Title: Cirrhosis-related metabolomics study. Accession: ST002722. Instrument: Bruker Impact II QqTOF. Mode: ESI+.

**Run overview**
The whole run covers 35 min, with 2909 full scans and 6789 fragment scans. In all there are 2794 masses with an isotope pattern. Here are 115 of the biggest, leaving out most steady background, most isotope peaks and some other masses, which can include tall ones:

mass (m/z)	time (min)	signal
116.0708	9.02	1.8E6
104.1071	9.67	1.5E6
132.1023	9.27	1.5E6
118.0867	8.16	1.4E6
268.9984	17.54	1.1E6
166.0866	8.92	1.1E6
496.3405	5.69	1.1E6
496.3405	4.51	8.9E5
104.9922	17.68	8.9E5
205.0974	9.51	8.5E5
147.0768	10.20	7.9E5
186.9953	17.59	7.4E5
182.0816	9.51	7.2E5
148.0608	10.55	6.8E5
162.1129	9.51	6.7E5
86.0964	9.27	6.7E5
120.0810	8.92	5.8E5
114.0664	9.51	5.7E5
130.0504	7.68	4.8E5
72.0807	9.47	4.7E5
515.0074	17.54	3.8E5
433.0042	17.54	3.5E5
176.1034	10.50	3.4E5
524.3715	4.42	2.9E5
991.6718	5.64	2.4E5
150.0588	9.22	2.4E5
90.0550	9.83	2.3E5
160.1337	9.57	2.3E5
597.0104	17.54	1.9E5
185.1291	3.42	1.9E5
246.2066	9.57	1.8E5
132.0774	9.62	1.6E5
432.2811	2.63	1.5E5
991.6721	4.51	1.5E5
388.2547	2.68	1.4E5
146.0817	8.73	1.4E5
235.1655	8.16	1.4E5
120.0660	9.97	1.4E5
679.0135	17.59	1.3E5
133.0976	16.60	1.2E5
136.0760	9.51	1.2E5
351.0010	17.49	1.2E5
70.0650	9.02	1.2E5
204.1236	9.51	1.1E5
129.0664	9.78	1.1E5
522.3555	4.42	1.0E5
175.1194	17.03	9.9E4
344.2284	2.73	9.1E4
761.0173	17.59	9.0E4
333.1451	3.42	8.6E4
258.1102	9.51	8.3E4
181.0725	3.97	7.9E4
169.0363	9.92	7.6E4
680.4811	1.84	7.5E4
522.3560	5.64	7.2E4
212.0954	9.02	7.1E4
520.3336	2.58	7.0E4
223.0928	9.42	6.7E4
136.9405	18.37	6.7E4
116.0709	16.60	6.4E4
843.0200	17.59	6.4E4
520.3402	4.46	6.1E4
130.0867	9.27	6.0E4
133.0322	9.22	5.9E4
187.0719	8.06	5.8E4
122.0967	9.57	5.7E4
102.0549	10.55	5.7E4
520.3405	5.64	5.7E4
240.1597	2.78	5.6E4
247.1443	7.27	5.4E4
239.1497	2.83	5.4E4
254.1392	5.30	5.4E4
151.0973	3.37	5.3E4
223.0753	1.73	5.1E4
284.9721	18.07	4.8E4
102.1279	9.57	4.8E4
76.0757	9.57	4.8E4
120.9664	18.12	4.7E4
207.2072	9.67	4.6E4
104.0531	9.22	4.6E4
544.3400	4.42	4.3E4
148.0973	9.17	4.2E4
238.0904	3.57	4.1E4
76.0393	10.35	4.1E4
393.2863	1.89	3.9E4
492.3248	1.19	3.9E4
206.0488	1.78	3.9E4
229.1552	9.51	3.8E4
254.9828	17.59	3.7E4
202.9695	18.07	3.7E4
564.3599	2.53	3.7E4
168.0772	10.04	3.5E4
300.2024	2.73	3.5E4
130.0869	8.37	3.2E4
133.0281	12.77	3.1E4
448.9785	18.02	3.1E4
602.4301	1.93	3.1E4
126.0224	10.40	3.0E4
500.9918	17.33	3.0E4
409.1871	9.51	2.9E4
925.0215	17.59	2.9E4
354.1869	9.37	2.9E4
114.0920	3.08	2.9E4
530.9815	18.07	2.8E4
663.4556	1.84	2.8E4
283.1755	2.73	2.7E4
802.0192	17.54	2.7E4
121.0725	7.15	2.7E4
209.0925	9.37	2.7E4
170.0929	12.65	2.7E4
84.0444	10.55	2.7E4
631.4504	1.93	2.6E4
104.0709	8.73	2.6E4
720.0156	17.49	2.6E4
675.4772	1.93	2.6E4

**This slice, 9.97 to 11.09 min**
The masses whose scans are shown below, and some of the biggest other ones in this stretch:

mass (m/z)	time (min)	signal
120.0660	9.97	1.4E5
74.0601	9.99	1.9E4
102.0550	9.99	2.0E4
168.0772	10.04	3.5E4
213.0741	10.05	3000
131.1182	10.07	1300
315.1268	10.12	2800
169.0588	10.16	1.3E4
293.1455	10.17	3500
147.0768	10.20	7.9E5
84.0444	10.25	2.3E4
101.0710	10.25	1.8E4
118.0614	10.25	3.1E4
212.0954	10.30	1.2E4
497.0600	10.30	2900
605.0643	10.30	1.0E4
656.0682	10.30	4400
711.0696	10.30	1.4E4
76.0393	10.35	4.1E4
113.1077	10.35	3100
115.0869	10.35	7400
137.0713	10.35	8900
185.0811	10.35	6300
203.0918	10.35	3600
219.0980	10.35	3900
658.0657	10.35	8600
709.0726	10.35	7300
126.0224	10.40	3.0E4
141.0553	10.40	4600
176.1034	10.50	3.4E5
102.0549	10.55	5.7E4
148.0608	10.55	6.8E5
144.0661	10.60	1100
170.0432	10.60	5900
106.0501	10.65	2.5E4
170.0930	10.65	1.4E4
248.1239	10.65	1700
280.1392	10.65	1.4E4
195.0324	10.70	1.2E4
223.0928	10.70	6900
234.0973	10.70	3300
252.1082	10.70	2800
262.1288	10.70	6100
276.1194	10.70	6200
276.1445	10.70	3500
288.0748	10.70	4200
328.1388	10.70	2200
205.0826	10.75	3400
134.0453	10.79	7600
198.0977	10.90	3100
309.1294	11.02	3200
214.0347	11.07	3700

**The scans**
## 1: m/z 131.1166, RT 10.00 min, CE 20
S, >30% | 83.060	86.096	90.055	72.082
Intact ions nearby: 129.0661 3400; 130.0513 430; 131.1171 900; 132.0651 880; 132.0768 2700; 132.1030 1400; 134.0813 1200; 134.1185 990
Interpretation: Likely formula C6H14N2O ([M+H]+, ion C6H15N2O+). This scan alone may not settle the call. Confidence 0.72.
Peaks:
86.096 = C5H12N+ (CH3NO lost)
83.060 = C4H7N2+
72.082 = C4H10N+ (C2H5NO lost)

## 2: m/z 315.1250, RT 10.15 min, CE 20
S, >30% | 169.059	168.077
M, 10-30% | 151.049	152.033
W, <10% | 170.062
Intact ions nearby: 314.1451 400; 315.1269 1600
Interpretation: Composition C10H20N4NaO6+; not identified further. Confidence 0.96.

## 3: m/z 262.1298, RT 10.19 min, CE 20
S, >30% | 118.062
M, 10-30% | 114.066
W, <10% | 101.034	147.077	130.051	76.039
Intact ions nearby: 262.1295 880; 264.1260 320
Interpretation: Composition C11H20NO6+; not identified further. Another ion of the same compound would help confirm this. Confidence 0.94.
Peaks:
130.051 = C5H8NO3+ (C6H12O3 lost)
76.039 = C2H6NO2+ (C9H14O4 lost)

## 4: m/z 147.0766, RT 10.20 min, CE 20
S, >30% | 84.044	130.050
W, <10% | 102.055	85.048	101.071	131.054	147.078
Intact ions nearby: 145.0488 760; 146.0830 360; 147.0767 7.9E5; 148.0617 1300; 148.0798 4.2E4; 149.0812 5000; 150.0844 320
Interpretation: [M+H]+ of Glutamine (C5H10N2O3); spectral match. N=C(O)CCC(N)C(=O)O.
Peaks:
147.078 = precursor
130.050 = C5H8NO3+ (NH3 lost)
102.055 = C4H8NO2+ (CH3NO lost)
101.071 = C4H9N2O+ (CH2O2 lost)
84.044 = C4H6NO+ (CH5NO2 lost)

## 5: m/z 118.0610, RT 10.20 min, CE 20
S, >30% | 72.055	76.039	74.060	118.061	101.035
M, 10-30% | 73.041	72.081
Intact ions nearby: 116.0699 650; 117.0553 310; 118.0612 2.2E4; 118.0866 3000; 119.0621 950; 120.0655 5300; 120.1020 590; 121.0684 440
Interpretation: Composition C3H8N3O2+; not identified further. Confidence 1.00.
Peaks:
118.061 = precursor
101.035 = C3H5N2O2+ (NH3 lost)
76.039 = C2H6NO2+ (CH2N2 lost)
73.041 = C2H5N2O+ (CH3NO lost)

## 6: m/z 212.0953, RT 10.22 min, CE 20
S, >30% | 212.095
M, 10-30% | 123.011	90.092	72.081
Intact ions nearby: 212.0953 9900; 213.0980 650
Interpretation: Composition C7H18NO4S+; not identified further. Confidence 1.00. Class: Organic sulfonic acids and derivatives.
Peaks:
212.095 = precursor
123.011 = C3H7O3S+ (C4H11NO lost)
90.092 = C4H12NO+ (C3H6O3S lost)
72.081 = C4H10N+ (C3H8O4S lost)

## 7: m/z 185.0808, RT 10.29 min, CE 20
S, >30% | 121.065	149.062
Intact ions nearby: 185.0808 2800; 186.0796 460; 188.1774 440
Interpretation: Likely formula C9H12O4 ([M+H]+, ion C9H13O4+). This scan alone may not settle the call. Confidence 0.79.
Peaks:
121.065 = C8H9O+ (CH2O2 + H2O lost)

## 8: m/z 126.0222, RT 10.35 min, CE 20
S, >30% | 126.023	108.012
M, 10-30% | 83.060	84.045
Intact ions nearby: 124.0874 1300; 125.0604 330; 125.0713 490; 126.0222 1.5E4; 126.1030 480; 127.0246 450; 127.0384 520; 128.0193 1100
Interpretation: C2H7NO3S, seen as [M+H]+; assigned to Taurine, NCCS(=O)(=O)O. Confidence 0.90.
Peaks:
126.023 = precursor
108.012 = C2H6NO2S+ (H2O lost)
Ranked candidates for C2H7NO3S [M+H]+:
Taurine, NCCS(=O)(=O)O (90%)
something else (10%)

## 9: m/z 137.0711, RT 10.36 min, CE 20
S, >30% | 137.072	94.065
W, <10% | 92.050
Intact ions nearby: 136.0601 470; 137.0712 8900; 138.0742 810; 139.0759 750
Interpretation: Composition C7H9N2O+; not identified further. Confidence 1.00.
Peaks:
137.072 = precursor
94.065 = C6H8N+ (HNCO lost)
92.050 = C6H6N+ (CH3NO lost)

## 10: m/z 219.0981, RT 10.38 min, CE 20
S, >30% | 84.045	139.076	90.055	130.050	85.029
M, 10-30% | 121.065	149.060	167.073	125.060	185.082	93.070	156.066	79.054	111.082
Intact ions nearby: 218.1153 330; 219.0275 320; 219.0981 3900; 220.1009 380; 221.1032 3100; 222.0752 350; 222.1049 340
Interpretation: Likely formula C8H14N2O5 ([M+H]+, ion C8H15N2O5+). Confidence 0.99.
Peaks:
156.066 = C7H10NO3+ (CH5NO2 lost)
130.050 = C5H8NO3+ (C3H7NO2 lost)
125.060 = C7H9O2+ (CH6N2O3 lost)
111.082 = C7H11O+ (CH4N2O4 lost)
93.070 = C7H9+ (CH6N2O5 lost)
90.055 = C3H8NO2+ (C5H7NO3 lost)
85.029 = C4H5O2+ (C4H10N2O3 lost)
84.045 = C4H6NO+ (C4H9NO4 lost)
79.054 = C6H7+ (C2H8N2O5 lost)
Ranked candidates for C8H14N2O5 [M+H]+:
CC(NC(=O)CCC(N)C(=O)O)C(=O)O (32%)
something else (68%)

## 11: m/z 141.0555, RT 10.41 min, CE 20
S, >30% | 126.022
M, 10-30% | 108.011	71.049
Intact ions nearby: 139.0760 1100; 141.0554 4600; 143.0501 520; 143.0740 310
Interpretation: Ion formula probably C7H9O3+. Another ion of the same compound would help confirm this. Much of the strong signal is not assigned to this ion.

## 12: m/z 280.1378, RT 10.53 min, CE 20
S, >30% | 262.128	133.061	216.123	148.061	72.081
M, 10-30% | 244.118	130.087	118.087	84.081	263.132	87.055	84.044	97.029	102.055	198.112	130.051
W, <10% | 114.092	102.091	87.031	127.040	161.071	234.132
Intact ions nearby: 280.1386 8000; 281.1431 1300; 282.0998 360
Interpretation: Likely formula C11H21NO7 ([M+H]+, ion C11H22NO7+). Confidence 0.99.
Peaks:
262.128 = C11H20NO6+ (H2O lost)
244.118 = C11H18NO5+ (2 H2O lost)
234.132 = C10H20NO5+ (CH2O2 lost)
216.123 = C10H18NO4+ (CH2O2 + H2O lost)
198.112 = C10H16NO3+
148.061 = C5H10NO4+ (C6H12O3 lost)
130.087 = C6H12NO2+ (C5H10O5 lost)
130.051 = C5H8NO3+ (C6H14O4 lost)
127.040 = C6H7O3+
118.087 = C5H12NO2+ (C6H10O5 lost)
114.092 = C6H12NO+ (C5H10O6 lost)
102.091 = C5H12NO+ (C6H10O6 lost)
102.055 = C4H8NO2+ (C7H14O5 lost)
97.029 = C5H5O2+
84.081 = C5H10N+ (C6H12O7 lost)
84.044 = C4H6NO+ (C7H16O6 lost)
72.081 = C4H10N+
Ranked candidates for C11H21NO7 [M+H]+:
N-(1-Deoxy-1-fructosyl)valine, CC(C)C(NCC1(O)OC(CO)C(O)C1O)C(=O)O (15%)
N-(1-deoxy-fructopyranos-1-yl)-valine betaine, CC(C)C(NCC1(O)OCC(O)C(O)C1O)C(=O)O (14%)
something else (71%)

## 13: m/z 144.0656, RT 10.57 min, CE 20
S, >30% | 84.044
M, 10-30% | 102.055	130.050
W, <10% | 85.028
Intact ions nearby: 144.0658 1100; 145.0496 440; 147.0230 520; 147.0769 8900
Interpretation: Likely formula C6H9NO3 ([M+H]+, ion C6H10NO3+). Confidence 0.97.
Peaks:
130.050 = C5H8NO3+ (CH2 lost)
102.055 = C4H8NO2+ (C2H2O lost)
84.044 = C4H6NO+ (C2H4O2 lost)

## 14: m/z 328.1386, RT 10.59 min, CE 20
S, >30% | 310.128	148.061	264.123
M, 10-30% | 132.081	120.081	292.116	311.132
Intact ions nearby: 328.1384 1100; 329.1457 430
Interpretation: Likely formula C15H21NO7 ([M+H]+, ion C15H22NO7+). Confidence 0.96. Class: Carboxylic acids and derivatives.
Peaks:
310.128 = C15H20NO6+ (H2O lost)
292.116 = C15H18NO5+ (2 H2O lost)
264.123 = C14H18NO4+ (CH2O2 + H2O lost)
148.061 = C5H10NO4+ (C10H12O3 lost)
132.081 = C9H10N+ (C6H12O7 lost)
120.081 = C8H10N+

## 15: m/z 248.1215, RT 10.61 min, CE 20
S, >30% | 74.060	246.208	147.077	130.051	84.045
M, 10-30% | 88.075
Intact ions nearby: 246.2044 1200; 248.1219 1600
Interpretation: Likely formula C9H17N3O5 ([M+H]+, ion C9H18N3O5+). Confidence 0.99. Class: Carboxylic acids and derivatives.
Peaks:
147.077 = C5H11N2O3+ (C4H7NO2 lost)
130.051 = C5H8NO3+ (C4H10N2O2 lost)
88.075 = C4H10NO+ (C5H8N2O4 lost)
84.045 = C4H6NO+ (C5H12N2O4 lost)
74.060 = C3H8NO+ (C6H10N2O4 lost)
Ranked candidates for C9H17N3O5 [M+H]+:
H-thr-gln-oh, CC(O)C(N)C(=O)NC(CCC(N)=O)C(=O)O (42%)
something else (58%)

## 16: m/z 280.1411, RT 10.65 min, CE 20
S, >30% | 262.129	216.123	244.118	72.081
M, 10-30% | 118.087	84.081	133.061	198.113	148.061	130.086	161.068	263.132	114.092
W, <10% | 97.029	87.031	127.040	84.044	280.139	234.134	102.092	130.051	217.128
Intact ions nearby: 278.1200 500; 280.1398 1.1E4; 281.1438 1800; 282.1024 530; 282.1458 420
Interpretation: Likely formula C11H21NO7 ([M+H]+, ion C11H22NO7+). Confidence 0.98.
Peaks:
280.139 = precursor
262.129 = C11H20NO6+ (H2O lost)
244.118 = C11H18NO5+ (2 H2O lost)
234.134 = C10H20NO5+ (CH2O2 lost)
216.123 = C10H18NO4+ (CH2O2 + H2O lost)
198.113 = C10H16NO3+
148.061 = C5H10NO4+ (C6H12O3 lost)
130.086 = C6H12NO2+ (C5H10O5 lost)
130.051 = C5H8NO3+ (C6H14O4 lost)
127.040 = C6H7O3+
118.087 = C5H12NO2+ (C6H10O5 lost)
114.092 = C6H12NO+ (C5H10O6 lost)
102.092 = C5H12NO+ (C6H10O6 lost)
97.029 = C5H5O2+
84.081 = C5H10N+ (C6H12O7 lost)
84.044 = C4H6NO+ (C7H16O6 lost)
72.081 = C4H10N+
Ranked candidates for C11H21NO7 [M+H]+:
N-(1-Deoxy-1-fructosyl)valine, CC(C)C(NCC1(O)OC(CO)C(O)C1O)C(=O)O (15%)
CC(C)C(NCC(=O)C(O)C(O)C(O)CO)C(=O)O (8%)
N-(1-deoxy-fructopyranos-1-yl)-valine betaine, CC(C)C(NCC1(O)OCC(O)C(O)C1O)C(=O)O (7%)
something else (70%)

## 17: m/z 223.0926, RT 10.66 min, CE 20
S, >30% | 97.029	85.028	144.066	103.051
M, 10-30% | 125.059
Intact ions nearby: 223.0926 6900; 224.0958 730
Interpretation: Likely formula C7H14N2O6 ([M+H]+, ion C7H15N2O6+). Confidence 0.98. Class: Organooxygen compounds.
Peaks:
144.066 = C6H10NO3+ (CH5NO3 lost)
103.051 = C3H7N2O2+ (C4H8O4 lost)
97.029 = C5H5O2+
85.028 = C4H5O2+ (C3H10N2O4 lost)
Ranked candidates for C7H14N2O6 [M+H]+:
NC(=O)NC1OC(CO)C(O)C(O)C1O (38%)
something else (62%)

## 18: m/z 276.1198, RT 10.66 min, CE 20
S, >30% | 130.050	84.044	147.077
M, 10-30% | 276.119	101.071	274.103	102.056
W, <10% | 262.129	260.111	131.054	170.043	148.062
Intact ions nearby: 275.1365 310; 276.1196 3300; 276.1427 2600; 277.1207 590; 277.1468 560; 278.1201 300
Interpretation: Composition C10H18N3O6+; not identified further. Confidence 1.00.
Peaks:
276.119 = precursor
148.062 = C5H10NO4+ (C5H8N2O2 lost)
147.077 = C5H11N2O3+ (C5H7NO3 lost)
130.050 = C5H8NO3+ (C5H10N2O3 lost)
102.056 = C4H8NO2+ (C6H10N2O4 lost)
101.071 = C4H9N2O+ (C6H9NO5 lost)
84.044 = C4H6NO+ (C6H12N2O5 lost)

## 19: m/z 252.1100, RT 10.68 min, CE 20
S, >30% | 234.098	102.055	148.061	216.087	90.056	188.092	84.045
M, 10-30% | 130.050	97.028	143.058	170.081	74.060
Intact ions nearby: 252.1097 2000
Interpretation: Likely formula C9H17NO7 ([M+H]+, ion C9H18NO7+). Confidence 0.93.
Peaks:
234.098 = C9H16NO6+ (H2O lost)
216.087 = C9H14NO5+ (2 H2O lost)
188.092 = C8H14NO4+ (CH2O2 + H2O lost)
170.081 = C8H12NO3+
148.061 = C5H10NO4+ (C4H8O3 lost)
130.050 = C5H8NO3+ (C4H10O4 lost)
102.055 = C4H8NO2+ (C5H10O5 lost)
97.028 = C5H5O2+
90.056 = C3H8NO2+ (C6H10O5 lost)
84.045 = C4H6NO+ (C5H12O6 lost)
74.060 = C3H8NO+ (C6H10O6 lost)

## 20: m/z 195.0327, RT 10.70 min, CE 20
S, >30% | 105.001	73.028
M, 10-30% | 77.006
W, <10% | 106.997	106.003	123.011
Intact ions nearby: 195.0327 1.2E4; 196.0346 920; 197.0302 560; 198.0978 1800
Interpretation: Likely formula C6H10O5S ([M+H]+, ion C6H11O5S+). Confidence 0.97.
Peaks:
123.011 = C3H7O3S+ (C3H4O2 lost)
105.001 = C3H5O2S+ (C3H6O3 lost)
77.006 = C2H5OS+ (C4H6O4 lost)
73.028 = C3H5O2+ (C3H6O3S lost)
Ranked candidates for C6H10O5S [M+H]+:
3-(2-carboxyethylsulfinyl)propanoic acid, O=C(O)CCS(=O)CCC(=O)O (41%)
something else (59%)

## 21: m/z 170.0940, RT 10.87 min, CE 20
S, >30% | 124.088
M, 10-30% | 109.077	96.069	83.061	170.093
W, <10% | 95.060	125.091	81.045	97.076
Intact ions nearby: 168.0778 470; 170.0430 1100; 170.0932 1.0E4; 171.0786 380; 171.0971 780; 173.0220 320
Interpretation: Level 2: 1-Methyl-L-histidine | C7H11N3O2 | [M+H]+ | C(=O)(O)C(N)Cc1cn(C)cn1 The isomer alpha-Methylhistidine (CC(N)(Cc1c[nH]cn1)C(=O)O) fits about as well.
Peaks:
170.093 = precursor
124.088 = C6H10N3+ (CH2O2 lost)
109.077 = C6H9N2+ (CH3NO2 lost)
97.076 = C5H9N2+ (C2H3NO2 lost)
95.060 = C5H7N2+ (C2H5NO2 lost)
83.061 = C4H7N2+ (C3H5NO2 lost)
81.045 = C4H5N2+ (C3H7NO2 lost)

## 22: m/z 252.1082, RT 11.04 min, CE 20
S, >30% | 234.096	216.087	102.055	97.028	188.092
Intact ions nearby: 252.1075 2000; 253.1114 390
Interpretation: Likely formula C9H17NO7 ([M+H]+, ion C9H18NO7+). Confidence 0.98.
Peaks:
234.096 = C9H16NO6+ (H2O lost)
216.087 = C9H14NO5+ (2 H2O lost)
188.092 = C8H14NO4+ (CH2O2 + H2O lost)
102.055 = C4H8NO2+ (C5H10O5 lost)
97.028 = C5H5O2+
Ranked candidates for C9H17NO7 [M+H]+:
N-(1-Deoxy-1-fructosyl)alanine, CC(NCC1(O)OC(CO)C(O)C1O)C(=O)O (21%)
N-(1-deoxy-fructopyranos-1-yl)-alanine betaine, CC(NCC1(O)OCC(O)C(O)C1O)C(=O)O (16%)
CC(NC(C=O)C(O)C(O)C(O)CO)C(=O)O (14%)
CC(NCC(=O)C(O)C(O)C(O)CO)C(=O)O (4%)
something else (45%)

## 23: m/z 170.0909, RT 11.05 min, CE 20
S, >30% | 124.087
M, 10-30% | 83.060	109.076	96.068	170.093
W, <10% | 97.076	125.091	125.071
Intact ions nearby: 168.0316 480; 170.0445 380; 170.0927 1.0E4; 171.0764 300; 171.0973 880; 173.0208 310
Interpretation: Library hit: 1-Methyl-L-histidine; C7H11N3O2; [M+H]+; Cn1cnc(CC(N)C(=O)O)c1. Alternative with the same formula: 3-methylhistidine (Cn1cncc1CC(N)C(=O)O).
Peaks:
170.093 = precursor
125.071 = C6H9N2O+ (CH3NO lost)
124.087 = C6H10N3+ (CH2O2 lost)
109.076 = C6H9N2+ (CH3NO2 lost)
97.076 = C5H9N2+ (C2H3NO2 lost)
83.060 = C4H7N2+ (C3H5NO2 lost)

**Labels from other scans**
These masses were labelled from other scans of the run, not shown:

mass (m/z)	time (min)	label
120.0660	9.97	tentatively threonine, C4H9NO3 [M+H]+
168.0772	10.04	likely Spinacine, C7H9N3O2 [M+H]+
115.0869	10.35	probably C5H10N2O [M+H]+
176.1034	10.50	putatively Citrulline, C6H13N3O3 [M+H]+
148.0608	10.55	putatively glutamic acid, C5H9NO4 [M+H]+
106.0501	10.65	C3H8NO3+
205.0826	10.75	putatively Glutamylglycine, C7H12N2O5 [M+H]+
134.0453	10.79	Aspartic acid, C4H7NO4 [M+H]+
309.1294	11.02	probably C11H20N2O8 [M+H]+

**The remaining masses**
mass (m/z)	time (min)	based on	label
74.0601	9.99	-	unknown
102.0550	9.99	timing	probably [M+H-H2O]+ of the molecule that gives 120.0660 (tentatively threonine)
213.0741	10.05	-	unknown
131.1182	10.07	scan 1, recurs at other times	probably C6H14N2O [M+H]+ (perhaps background, or a peak's tail)
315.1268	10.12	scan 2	C10H20N4NaO6+
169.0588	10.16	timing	probably [M+Na]+ of the molecule that gives 147.0768 (putatively Glutamine)
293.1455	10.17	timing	probably [2M+H]+ of the molecule that gives 147.0768 (putatively Glutamine)
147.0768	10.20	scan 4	putatively Glutamine, C5H10N2O3 [M+H]+
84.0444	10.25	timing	probably an in-source fragment of the molecule that gives 147.0768 (putatively Glutamine)
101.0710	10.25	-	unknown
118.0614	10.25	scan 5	C3H8N3O2+
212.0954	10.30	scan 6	C7H18NO4S+
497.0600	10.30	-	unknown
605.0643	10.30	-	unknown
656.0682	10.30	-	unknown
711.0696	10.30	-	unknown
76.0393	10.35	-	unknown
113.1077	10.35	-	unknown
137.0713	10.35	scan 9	C7H9N2O+
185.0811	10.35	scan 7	probably C9H12O4 [M+H]+
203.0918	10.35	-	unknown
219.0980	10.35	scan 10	probably C8H14N2O5 [M+H]+
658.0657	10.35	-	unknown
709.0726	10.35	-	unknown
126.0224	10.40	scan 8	Taurine, C2H7NO3S [M+H]+
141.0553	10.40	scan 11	tentatively C7H9O3+ (the spectrum may be mixed)
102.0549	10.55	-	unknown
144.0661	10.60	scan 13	probably C6H9NO3 [M+H]+
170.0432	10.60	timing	probably [M+Na]+ of the molecule that gives 148.0608 (putatively glutamic acid)
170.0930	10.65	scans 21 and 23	putatively 1-Methyl-L-histidine or an isomer, C7H11N3O2 [M+H]+
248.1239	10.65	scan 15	probably C9H17N3O5 [M+H]+
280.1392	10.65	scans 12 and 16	probably C11H21NO7 [M+H]+
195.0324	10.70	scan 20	probably C6H10O5S [M+H]+
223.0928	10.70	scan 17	probably C7H14N2O6 [M+H]+
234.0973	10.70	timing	probably [M+H-H2O]+ of the molecule that gives 252.1082 (C9H17NO7)
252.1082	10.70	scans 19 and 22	probably C9H17NO7 [M+H]+
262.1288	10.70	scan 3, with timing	C11H20NO6+, probably an in-source fragment of the molecule that gives 280.1392 (C11H21NO7)
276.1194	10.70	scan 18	C10H18N3O6+
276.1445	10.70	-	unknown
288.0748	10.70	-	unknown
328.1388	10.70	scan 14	probably C15H21NO7 [M+H]+
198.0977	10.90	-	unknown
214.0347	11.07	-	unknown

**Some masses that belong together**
- At 9.97 min, 2 masses probably come from one molecule, tentatively threonine (C4H9NO3): 120.0660 [M+H]+ and 102.0550 [M+H-H2O]+.
- At 10.20 min, 4 masses probably come from one molecule, putatively Glutamine (C5H10N2O3): 147.0768 [M+H]+, 169.0588 [M+Na]+, 293.1455 [2M+H]+ and 84.0444 fragment.
- At 10.55 min, 2 masses probably come from one molecule, putatively glutamic acid (C5H9NO4): 148.0608 [M+H]+ and 170.0432 [M+Na]+.
- At 10.65 min, 2 masses probably come from one molecule, C11H21NO7: 280.1392 [M+H]+ and 262.1288 fragment.
- At 10.70 min, 2 masses probably come from one molecule, C9H17NO7: 252.1082 [M+H]+ and 234.0973 [M+H-H2O]+.